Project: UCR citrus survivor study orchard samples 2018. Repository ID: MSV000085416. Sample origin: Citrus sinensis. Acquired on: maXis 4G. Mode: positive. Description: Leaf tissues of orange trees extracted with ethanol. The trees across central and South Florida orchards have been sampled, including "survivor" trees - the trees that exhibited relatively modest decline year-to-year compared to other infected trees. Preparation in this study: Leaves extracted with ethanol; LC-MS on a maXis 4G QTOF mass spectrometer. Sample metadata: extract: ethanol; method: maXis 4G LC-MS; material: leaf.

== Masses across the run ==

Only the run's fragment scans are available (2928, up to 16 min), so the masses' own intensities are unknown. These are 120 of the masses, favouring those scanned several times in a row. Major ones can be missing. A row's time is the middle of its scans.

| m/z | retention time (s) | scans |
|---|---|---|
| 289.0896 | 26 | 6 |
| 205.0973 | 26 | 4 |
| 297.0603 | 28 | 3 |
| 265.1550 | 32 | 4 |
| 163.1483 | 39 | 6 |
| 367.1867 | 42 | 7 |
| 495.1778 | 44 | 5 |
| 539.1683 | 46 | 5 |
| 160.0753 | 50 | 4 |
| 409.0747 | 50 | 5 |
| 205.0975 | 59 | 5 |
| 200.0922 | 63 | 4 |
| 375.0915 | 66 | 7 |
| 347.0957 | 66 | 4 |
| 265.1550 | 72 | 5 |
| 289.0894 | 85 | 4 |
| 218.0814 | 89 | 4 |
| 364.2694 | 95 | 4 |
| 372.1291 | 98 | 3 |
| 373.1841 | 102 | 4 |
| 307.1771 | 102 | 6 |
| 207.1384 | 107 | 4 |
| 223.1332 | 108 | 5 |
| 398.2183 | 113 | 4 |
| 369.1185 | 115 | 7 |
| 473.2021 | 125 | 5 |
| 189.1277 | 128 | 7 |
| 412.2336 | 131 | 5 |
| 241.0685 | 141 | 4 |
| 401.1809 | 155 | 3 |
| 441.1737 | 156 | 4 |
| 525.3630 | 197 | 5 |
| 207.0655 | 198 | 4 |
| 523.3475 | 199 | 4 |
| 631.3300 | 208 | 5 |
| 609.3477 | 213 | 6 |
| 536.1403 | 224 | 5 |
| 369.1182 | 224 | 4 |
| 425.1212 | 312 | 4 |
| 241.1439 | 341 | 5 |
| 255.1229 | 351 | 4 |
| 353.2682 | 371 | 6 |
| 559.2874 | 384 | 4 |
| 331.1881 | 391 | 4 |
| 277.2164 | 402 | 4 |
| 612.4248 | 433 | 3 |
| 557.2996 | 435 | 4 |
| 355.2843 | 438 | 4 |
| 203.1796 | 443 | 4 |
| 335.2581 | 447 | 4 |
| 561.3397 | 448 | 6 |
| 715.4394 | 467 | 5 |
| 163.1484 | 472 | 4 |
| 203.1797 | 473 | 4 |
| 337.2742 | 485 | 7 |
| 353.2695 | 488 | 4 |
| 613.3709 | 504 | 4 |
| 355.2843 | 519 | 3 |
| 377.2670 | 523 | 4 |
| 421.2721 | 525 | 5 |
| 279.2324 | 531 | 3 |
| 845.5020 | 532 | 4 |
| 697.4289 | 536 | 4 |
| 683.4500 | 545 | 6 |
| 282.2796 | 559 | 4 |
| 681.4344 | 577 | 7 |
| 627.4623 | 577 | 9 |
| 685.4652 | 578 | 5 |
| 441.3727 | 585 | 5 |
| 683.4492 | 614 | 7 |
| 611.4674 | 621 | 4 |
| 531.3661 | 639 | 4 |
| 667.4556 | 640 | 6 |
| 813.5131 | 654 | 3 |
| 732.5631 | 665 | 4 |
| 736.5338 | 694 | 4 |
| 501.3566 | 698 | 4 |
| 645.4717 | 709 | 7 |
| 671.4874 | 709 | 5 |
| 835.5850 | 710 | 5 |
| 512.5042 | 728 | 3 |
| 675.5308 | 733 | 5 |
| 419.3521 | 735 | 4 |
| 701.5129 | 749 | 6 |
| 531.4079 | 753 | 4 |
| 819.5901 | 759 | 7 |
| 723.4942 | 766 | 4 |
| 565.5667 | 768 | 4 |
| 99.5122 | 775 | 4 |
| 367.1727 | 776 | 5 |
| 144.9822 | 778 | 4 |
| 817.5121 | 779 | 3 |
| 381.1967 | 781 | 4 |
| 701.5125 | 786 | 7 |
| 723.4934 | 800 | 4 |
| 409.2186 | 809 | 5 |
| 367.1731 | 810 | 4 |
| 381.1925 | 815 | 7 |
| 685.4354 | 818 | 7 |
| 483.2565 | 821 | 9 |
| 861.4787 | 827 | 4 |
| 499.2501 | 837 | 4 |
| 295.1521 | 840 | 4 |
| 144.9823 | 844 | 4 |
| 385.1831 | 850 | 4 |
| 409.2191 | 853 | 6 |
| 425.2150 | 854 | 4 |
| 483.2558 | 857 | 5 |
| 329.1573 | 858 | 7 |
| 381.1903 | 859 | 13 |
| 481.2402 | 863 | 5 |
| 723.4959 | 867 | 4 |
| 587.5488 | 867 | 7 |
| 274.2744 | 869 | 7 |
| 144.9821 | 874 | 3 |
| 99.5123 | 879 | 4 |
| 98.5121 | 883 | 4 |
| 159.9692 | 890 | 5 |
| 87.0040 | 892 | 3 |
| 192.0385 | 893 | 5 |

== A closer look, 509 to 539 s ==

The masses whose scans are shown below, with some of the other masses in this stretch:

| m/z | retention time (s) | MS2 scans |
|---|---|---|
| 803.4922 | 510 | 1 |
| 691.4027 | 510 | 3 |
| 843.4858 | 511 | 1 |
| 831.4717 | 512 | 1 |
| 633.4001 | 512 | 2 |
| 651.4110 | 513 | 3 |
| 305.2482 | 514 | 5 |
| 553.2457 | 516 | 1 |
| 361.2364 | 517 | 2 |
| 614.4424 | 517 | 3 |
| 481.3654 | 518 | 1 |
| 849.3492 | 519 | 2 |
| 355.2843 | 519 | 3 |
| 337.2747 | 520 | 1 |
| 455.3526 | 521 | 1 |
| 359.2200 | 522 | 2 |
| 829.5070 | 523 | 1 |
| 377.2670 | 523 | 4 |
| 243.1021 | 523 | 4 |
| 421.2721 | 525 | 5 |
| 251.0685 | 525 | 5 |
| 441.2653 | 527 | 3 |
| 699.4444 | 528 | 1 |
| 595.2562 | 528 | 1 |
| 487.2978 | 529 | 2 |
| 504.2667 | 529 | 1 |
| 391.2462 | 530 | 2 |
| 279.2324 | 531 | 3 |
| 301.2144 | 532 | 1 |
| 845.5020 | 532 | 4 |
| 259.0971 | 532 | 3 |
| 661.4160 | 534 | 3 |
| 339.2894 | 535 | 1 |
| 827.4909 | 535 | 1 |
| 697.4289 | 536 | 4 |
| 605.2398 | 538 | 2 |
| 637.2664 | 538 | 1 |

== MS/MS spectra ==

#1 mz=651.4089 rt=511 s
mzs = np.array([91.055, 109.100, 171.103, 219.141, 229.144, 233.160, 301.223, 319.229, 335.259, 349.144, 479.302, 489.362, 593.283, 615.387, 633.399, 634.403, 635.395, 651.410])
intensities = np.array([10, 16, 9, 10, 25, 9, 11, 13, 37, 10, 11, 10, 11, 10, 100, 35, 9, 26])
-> Best ion formula, uncertain: C36H59O10+. A better scan would help confirm this. Confidence 0.82.
Peak assignments: 91.055 C7H7+; 229.144 C12H21O4+; 335.259 C21H35O3+; 349.144 C22H21O4+; 479.302 C27H43O7+ (C9H16O3 lost); 615.387 C36H55O8+ (2 H2O lost); 633.399 C36H57O9+ (H2O lost); 651.410 C36H59O10+ precursor
Possible structures for C36H58O10 [M+H]+ (probability): Reedsmycin D, CCC(C)C1OC(=O)C=CC=CC=CC=CC=CCC(O)CC(O)CC(O)CC(O)CC(O)CC(O)CC(O)CC(O)C=CC1C: 22%; not listed: 78%

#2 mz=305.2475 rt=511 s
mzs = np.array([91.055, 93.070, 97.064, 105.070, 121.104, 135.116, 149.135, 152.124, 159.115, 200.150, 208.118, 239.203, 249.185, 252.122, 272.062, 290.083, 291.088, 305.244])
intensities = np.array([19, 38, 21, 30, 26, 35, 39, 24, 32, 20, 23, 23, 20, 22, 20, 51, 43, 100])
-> Mass differences fit C4H8 to 249.185. Small ions: 135.116 C10H15+, 105.070 C8H9+, 93.070 C7H9+. No confident formula. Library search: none.

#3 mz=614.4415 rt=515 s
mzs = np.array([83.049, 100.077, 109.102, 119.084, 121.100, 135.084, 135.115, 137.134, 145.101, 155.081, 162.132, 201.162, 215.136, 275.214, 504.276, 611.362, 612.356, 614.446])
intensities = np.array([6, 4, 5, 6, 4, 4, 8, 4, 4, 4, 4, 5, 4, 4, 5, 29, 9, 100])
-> Small ions: 155.081 C7H11N2O2+, 145.101 C11H13+, 109.102 C8H13+, 83.049 C5H7O+. No confident formula. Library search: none.

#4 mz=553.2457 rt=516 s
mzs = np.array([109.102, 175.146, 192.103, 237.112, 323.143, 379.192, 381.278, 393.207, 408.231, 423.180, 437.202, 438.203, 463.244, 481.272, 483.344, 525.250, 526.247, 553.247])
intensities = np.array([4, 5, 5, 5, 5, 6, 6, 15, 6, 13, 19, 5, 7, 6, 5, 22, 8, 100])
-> Mass differences fit CO to 525.250. Small ions: 109.102 C8H13+. No confident formula. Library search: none.

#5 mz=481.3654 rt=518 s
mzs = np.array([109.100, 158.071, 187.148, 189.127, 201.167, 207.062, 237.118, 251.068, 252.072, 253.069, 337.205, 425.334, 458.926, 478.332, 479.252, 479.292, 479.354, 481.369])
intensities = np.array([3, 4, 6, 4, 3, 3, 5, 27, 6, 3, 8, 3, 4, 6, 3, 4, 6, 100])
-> Small ions: 158.071 C9H8N3+. No confident formula. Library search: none.

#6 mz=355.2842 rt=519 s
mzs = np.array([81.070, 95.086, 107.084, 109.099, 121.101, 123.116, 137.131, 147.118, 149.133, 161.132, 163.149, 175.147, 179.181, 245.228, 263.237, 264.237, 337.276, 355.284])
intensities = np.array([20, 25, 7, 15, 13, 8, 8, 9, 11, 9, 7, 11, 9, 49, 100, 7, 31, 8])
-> [M+H]+ of MG 18:2, C21H38O4; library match, given at the level the spectrum supports. Class: monoacylglycerol.
Peak assignments: 81.070 C6H9+; 95.086 C7H11+; 121.101 C9H13+; 123.116 C9H15+; 147.118 C11H15+; 149.133 C11H17+; 161.132 C12H17+; 163.149 C12H19+ (C9H20O4 lost); 175.147 C13H19+; 263.237 C18H31O+ (C3H8O3 lost); 355.284 C21H39O4+ precursor

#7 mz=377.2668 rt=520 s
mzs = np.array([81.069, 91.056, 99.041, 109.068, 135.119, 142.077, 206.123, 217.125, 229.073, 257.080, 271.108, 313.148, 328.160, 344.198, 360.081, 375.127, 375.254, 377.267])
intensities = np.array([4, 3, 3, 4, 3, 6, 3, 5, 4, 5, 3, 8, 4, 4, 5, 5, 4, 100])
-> Elutes with scan 6, and together they fit one molecule, C21H38O4, as [M+H]+ there and [M+Na]+ here. So this ion is probably C21H38NaO4+.

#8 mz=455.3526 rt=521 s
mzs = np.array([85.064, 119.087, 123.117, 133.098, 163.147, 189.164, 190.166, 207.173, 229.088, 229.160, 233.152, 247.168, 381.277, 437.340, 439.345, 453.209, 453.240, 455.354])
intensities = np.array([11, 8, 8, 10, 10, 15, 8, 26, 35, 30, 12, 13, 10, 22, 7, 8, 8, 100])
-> Ion formula C30H47O3+; adduct and structure open.

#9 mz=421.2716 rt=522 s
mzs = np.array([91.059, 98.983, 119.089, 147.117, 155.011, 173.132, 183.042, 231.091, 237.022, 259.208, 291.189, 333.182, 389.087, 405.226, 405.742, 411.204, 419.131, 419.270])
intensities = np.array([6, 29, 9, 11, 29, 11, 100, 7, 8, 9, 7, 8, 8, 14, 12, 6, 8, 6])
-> Best ion formula, uncertain: C21H42O6P+. Confidence 0.78.
Peak assignments: 147.117 C11H15+; 155.011 C3H8O5P+; 173.132 C13H17+; 183.042 C5H12O5P+; 333.182 C16H30O5P+ (C5H12O lost)
Possible structures for C21H41O6P [M+H]+ (probability): CCCCCCCCCCCCCCCC(=O)OC=CCOP(=O)(O)OCC: 14%; not listed: 86%

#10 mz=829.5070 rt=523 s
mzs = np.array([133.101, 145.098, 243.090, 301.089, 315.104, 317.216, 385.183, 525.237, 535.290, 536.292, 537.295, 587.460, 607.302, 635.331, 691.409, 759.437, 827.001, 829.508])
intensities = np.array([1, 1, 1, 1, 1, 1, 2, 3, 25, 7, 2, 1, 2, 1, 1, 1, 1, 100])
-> Best ion formula, uncertain: C45H74NaO12+. A better scan would help confirm this. Confidence 0.81.
Peak assignments: 133.101 C10H13+; 301.089 C11H18NaO8+; 315.104 C12H20NaO8+; 385.183 C17H30NaO8+; 535.290 C29H43O9+; 829.508 C45H74NaO12+ precursor

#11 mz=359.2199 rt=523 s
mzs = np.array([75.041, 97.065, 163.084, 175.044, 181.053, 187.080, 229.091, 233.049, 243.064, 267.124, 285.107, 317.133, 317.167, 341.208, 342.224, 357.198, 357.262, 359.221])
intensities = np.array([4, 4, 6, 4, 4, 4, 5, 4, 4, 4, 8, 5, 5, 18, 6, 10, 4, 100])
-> Best ion formula, uncertain: C20H32NaO4+.

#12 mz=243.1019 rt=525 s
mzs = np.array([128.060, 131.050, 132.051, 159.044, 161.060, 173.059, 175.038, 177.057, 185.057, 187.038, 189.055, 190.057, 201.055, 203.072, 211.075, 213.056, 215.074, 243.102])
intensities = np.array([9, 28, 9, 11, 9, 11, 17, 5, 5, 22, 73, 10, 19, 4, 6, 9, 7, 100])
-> Ion formula C15H15O3+; adduct and structure open. A better scan would help confirm this. Confidence 0.97.
Peak assignments: 131.050 C9H7O+ (C6H8O2 lost); 159.044 C10H7O2+ (C5H8O lost); 161.060 C10H9O2+ (C5H6O lost); 175.038 C10H7O3+ (C5H8 lost); 189.055 C11H9O3+ (C4H6 lost); 201.055 C12H9O3+ (C3H6 lost); 211.075 C14H11O2+ (CH4O lost); 243.102 C15H15O3+ precursor
Possible structures (probability): Auraptenol, C=C(C)C(O)Cc1c(OC)ccc2ccc(=O)oc12 as [M+H-H2O]+: 19%; Meranzin, COc1ccc2ccc(=O)oc2c1CC(O)C(C)(C)O as [M+H-2H2O]+: 4%; not listed: 77%

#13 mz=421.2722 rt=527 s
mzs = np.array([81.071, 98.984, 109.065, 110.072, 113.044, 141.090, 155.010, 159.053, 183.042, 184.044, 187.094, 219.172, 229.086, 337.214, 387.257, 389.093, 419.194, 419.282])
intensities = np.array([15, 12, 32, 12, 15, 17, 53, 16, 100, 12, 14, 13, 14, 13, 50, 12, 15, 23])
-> Best ion formula, uncertain: C21H42O6P+. A better scan would help confirm this. Confidence 0.77.
Peak assignments: 81.071 C6H9+; 98.984 H4O4P+; 109.065 C7H9O+; 155.010 C3H8O5P+; 183.042 C5H12O5P+; 337.214 C16H34O5P+ (C5H8O lost)
Possible structures for C21H41O6P [M+H]+ (probability): CCCCCCCCCCCCCCCC(=O)OC=CCOP(=O)(O)OCC: 15%; CCCCCCCC=CCCCCCCCCC1OCC(COP(=O)(O)O)O1: 9%; CPA(18:0/0:0), CCCCCCCCCCCCCCCCCC(=O)OCC1COP(=O)(O)O1: 8%; CCCCCCCCC=CCCCCCCCC1OCC(COP(=O)(O)O)O1: 5%; not listed: 63%

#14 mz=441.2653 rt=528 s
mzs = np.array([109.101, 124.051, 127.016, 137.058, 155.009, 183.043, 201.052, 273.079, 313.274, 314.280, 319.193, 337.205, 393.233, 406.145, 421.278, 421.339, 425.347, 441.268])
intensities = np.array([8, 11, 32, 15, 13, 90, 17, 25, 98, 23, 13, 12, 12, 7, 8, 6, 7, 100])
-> Small ions: 109.101 C8H13+. No confident formula. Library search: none.

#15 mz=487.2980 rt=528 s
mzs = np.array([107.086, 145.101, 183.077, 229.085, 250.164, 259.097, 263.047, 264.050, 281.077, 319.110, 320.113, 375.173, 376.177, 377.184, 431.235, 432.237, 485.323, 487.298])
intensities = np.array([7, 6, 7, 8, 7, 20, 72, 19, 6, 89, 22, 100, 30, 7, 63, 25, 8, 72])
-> [M+H]+ of C29H43O4P; best candidate, uncertain: CC(C)(C)c1cc2c(c(C(C)(C)C)c1)OP(=O)(O)Oc1c(cc(C(C)(C)C)cc1C(C)(C)C)C2. Confidence 0.53. Likely class: Organic phosphoric acids and derivatives.
Peak assignments: 107.086 C8H11+; 145.101 C11H13+; 263.047 C13H12O4P+; 319.110 C17H20O4P+ (C12H24 lost); 375.173 C21H28O4P+ (C8H16 lost); 431.235 C25H36O4P+ (C4H8 lost); 487.298 C29H44O4P+ precursor
Possible structures for C29H43O4P [M+H]+ (probability): CC(C)(C)c1cc2c(c(C(C)(C)C)c1)OP(=O)(O)Oc1c(cc(C(C)(C)C)cc1C(C)(C)C)C2: 53%; COP1(=O)Oc2c(cc(C(C)(C)C)cc2C(C)(C)C)-c2cc(C(C)(C)C)cc(C(C)(C)C)c2O1: 3%; CC(C)(C)c1cc(C(C)(C)C)c2cc1Cc1cc(c(C(C)(C)C)cc1C(C)(C)C)OP(=O)(O)O2: 3%; not listed: 41%

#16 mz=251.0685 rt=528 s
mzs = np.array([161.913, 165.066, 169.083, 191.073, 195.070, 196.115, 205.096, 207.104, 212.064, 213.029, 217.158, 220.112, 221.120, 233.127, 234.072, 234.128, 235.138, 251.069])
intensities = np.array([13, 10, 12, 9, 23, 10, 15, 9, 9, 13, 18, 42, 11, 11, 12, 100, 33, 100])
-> Best ion formula, uncertain: C14H12NaO3+. A better scan would help confirm this.

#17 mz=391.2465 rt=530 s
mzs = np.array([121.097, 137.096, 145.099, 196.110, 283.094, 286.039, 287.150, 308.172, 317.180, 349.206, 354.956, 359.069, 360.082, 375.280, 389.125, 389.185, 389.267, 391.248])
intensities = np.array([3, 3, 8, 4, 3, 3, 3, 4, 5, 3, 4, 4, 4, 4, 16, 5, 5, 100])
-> Small ions: 137.096 C9H13O+, 121.097 C4H13N2O2+. No confident formula. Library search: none.

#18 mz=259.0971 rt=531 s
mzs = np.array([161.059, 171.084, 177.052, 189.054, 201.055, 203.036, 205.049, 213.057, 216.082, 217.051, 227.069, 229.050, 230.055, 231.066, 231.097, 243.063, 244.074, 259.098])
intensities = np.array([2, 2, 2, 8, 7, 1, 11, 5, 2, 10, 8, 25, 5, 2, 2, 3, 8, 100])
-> Likely formula C15H14O4 ([M+H]+, ion C15H15O4+). Confidence 0.90. Likely class: Coumarins and derivatives.
Peak assignments: 189.054 C11H9O3+ (C4H6O lost); 201.055 C12H9O3+ (C3H6O lost); 205.049 C11H9O4+ (C4H6 lost); 227.069 C14H11O3+ (CH4O lost); 229.050 C13H9O4+ (C2H6 lost); 244.074 C14H12O4+•; 259.098 C15H15O4+ precursor
Possible structures for C15H14O4 [M+H]+ (probability): Xanthoxyletin, COc1c2c(cc3oc(=O)ccc13)OC(C)(C)C=C2: 24%; 5-Methoxyseselin, COc1cc2c(c3oc(=O)ccc13)C=CC(C)(C)O2: 7%; not listed: 69%

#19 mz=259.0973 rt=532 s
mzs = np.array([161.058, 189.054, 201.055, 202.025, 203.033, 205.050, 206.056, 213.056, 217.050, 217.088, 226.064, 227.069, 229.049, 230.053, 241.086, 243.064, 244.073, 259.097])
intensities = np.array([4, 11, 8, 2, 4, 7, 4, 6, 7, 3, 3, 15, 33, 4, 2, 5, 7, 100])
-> Likely formula C15H14O4 ([M+H]+, ion C15H15O4+). Confidence 0.90. Likely class: Coumarins and derivatives.
Peak assignments: 189.054 C11H9O3+ (C4H6O lost); 201.055 C12H9O3+ (C3H6O lost); 205.050 C11H9O4+ (C4H6 lost); 213.056 C13H9O3+ (C2H6O lost); 217.050 C12H9O4+ (C3H6 lost); 227.069 C14H11O3+ (CH4O lost); 229.049 C13H9O4+ (C2H6 lost); 241.086 C15H13O3+ (H2O lost); 244.073 C14H12O4+•; 259.097 C15H15O4+ precursor
Possible structures for C15H14O4 [M+H]+ (probability): Xanthoxyletin, COc1c2c(cc3oc(=O)ccc13)OC(C)(C)C=C2: 24%; 5-Methoxyseselin, COc1cc2c(c3oc(=O)ccc13)C=CC(C)(C)O2: 7%; not listed: 69%

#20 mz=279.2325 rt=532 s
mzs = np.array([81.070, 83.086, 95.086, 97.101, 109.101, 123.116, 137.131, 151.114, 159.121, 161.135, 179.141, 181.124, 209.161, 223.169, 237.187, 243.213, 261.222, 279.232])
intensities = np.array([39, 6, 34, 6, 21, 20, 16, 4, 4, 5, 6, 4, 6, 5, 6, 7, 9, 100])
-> Likely formula C18H30O2 ([M+H]+, ion C18H31O2+). A better scan would help confirm this. Confidence 0.72.
Peak assignments: 81.070 C6H9+ (C12H22O2 lost); 83.086 C6H11+ (C12H20O2 lost); 95.086 C7H11+ (C11H20O2 lost); 97.101 C7H13+ (C11H18O2 lost); 109.101 C8H13+ (C10H18O2 lost); 123.116 C9H15+ (C9H16O2 lost); 223.169 C14H23O2+ (C4H8 lost); 261.222 C18H29O+ (H2O lost); 279.232 C18H31O2+ precursor

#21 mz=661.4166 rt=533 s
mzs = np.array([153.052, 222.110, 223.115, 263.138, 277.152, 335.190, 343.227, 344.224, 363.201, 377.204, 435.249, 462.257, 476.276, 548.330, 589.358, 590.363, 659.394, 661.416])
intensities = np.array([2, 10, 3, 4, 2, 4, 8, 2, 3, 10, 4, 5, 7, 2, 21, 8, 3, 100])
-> No confident formula. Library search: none.

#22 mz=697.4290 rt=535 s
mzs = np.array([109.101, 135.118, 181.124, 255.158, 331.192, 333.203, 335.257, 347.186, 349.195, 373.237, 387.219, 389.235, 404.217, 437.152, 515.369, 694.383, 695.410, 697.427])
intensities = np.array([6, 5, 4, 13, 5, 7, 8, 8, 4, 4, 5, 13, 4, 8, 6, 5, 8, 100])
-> Best ion formula, uncertain: C39H62NaO9+.

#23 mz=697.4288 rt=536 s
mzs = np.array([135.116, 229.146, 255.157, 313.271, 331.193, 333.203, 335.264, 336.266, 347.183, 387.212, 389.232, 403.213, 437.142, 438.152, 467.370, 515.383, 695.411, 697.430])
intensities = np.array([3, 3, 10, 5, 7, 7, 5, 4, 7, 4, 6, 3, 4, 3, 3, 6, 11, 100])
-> Best ion formula, uncertain: C39H62NaO9+. A better scan would help confirm this.

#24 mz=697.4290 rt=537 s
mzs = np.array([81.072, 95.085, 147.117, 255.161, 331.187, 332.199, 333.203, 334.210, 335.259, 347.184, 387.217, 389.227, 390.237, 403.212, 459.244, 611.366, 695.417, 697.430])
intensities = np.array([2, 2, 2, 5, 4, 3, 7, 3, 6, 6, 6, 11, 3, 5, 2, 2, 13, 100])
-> Best ion formula, uncertain: C39H62NaO9+. A better scan would help confirm this.

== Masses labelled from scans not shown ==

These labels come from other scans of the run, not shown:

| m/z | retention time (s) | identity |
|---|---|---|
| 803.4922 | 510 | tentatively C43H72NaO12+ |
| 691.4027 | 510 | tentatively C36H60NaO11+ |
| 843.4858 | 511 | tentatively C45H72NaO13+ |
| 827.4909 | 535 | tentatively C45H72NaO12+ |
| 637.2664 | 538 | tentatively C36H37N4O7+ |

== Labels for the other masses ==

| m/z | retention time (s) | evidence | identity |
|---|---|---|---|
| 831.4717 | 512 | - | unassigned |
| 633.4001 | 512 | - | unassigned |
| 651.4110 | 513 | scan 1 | tentatively C36H59O10+ |
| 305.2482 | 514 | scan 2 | unassigned |
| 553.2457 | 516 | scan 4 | unassigned |
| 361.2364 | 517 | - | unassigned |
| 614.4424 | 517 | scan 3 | unassigned |
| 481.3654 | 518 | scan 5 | unassigned |
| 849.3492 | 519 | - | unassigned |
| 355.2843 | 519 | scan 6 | putatively MG 18:2, C21H38O4 [M+H]+ |
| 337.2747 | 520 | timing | probably [M+H-H2O]+ of the molecule that gives 355.2843 (putatively MG 18:2) |
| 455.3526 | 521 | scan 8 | probably C30H47O3+ |
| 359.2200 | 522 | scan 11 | tentatively C20H32NaO4+ |
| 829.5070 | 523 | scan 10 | tentatively C45H74NaO12+ |
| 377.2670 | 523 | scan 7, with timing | probably [M+Na]+ of the molecule that gives 355.2843 (putatively MG 18:2) |
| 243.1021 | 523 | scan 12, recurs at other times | probably C15H15O3+ (perhaps background, or a peak's tail) |
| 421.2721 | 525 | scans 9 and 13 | tentatively C21H42O6P+ |
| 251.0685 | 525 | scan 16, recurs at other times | tentatively C14H12NaO3+ (perhaps background, or a peak's tail) |
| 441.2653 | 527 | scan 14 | unassigned |
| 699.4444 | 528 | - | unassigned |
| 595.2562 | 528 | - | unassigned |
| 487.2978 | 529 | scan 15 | tentatively CC(C)(C)c1cc2c(c(C(C)(C)C)c1)OP(=O)(O)Oc1c(cc(C(C)(C)C)cc1C(C)(C)C)C2, C29H43O4P [M+H]+, usually a lab contaminant |
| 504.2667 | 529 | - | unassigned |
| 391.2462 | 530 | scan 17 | unassigned |
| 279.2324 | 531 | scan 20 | probably C18H30O2 [M+H]+ |
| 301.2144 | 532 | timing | probably [M+Na]+ of the molecule that gives 279.2324 (C18H30O2) |
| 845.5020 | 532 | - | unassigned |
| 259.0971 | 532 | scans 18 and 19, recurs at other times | probably C15H14O4 [M+H]+ (perhaps background, or a peak's tail) |
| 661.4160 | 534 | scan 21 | unassigned |
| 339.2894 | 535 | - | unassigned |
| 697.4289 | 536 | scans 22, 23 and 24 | tentatively C39H62NaO9+ |
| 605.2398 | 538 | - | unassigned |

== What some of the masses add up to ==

- At 519 s, 3 masses probably come from one molecule, putatively MG 18:2 (C21H38O4): 355.2843 [M+H]+, 377.2670 [M+Na]+ and 337.2747 [M+H-H2O]+.
- At 531 s, 2 masses probably come from one molecule, C18H30O2: 279.2324 [M+H]+ and 301.2144 [M+Na]+.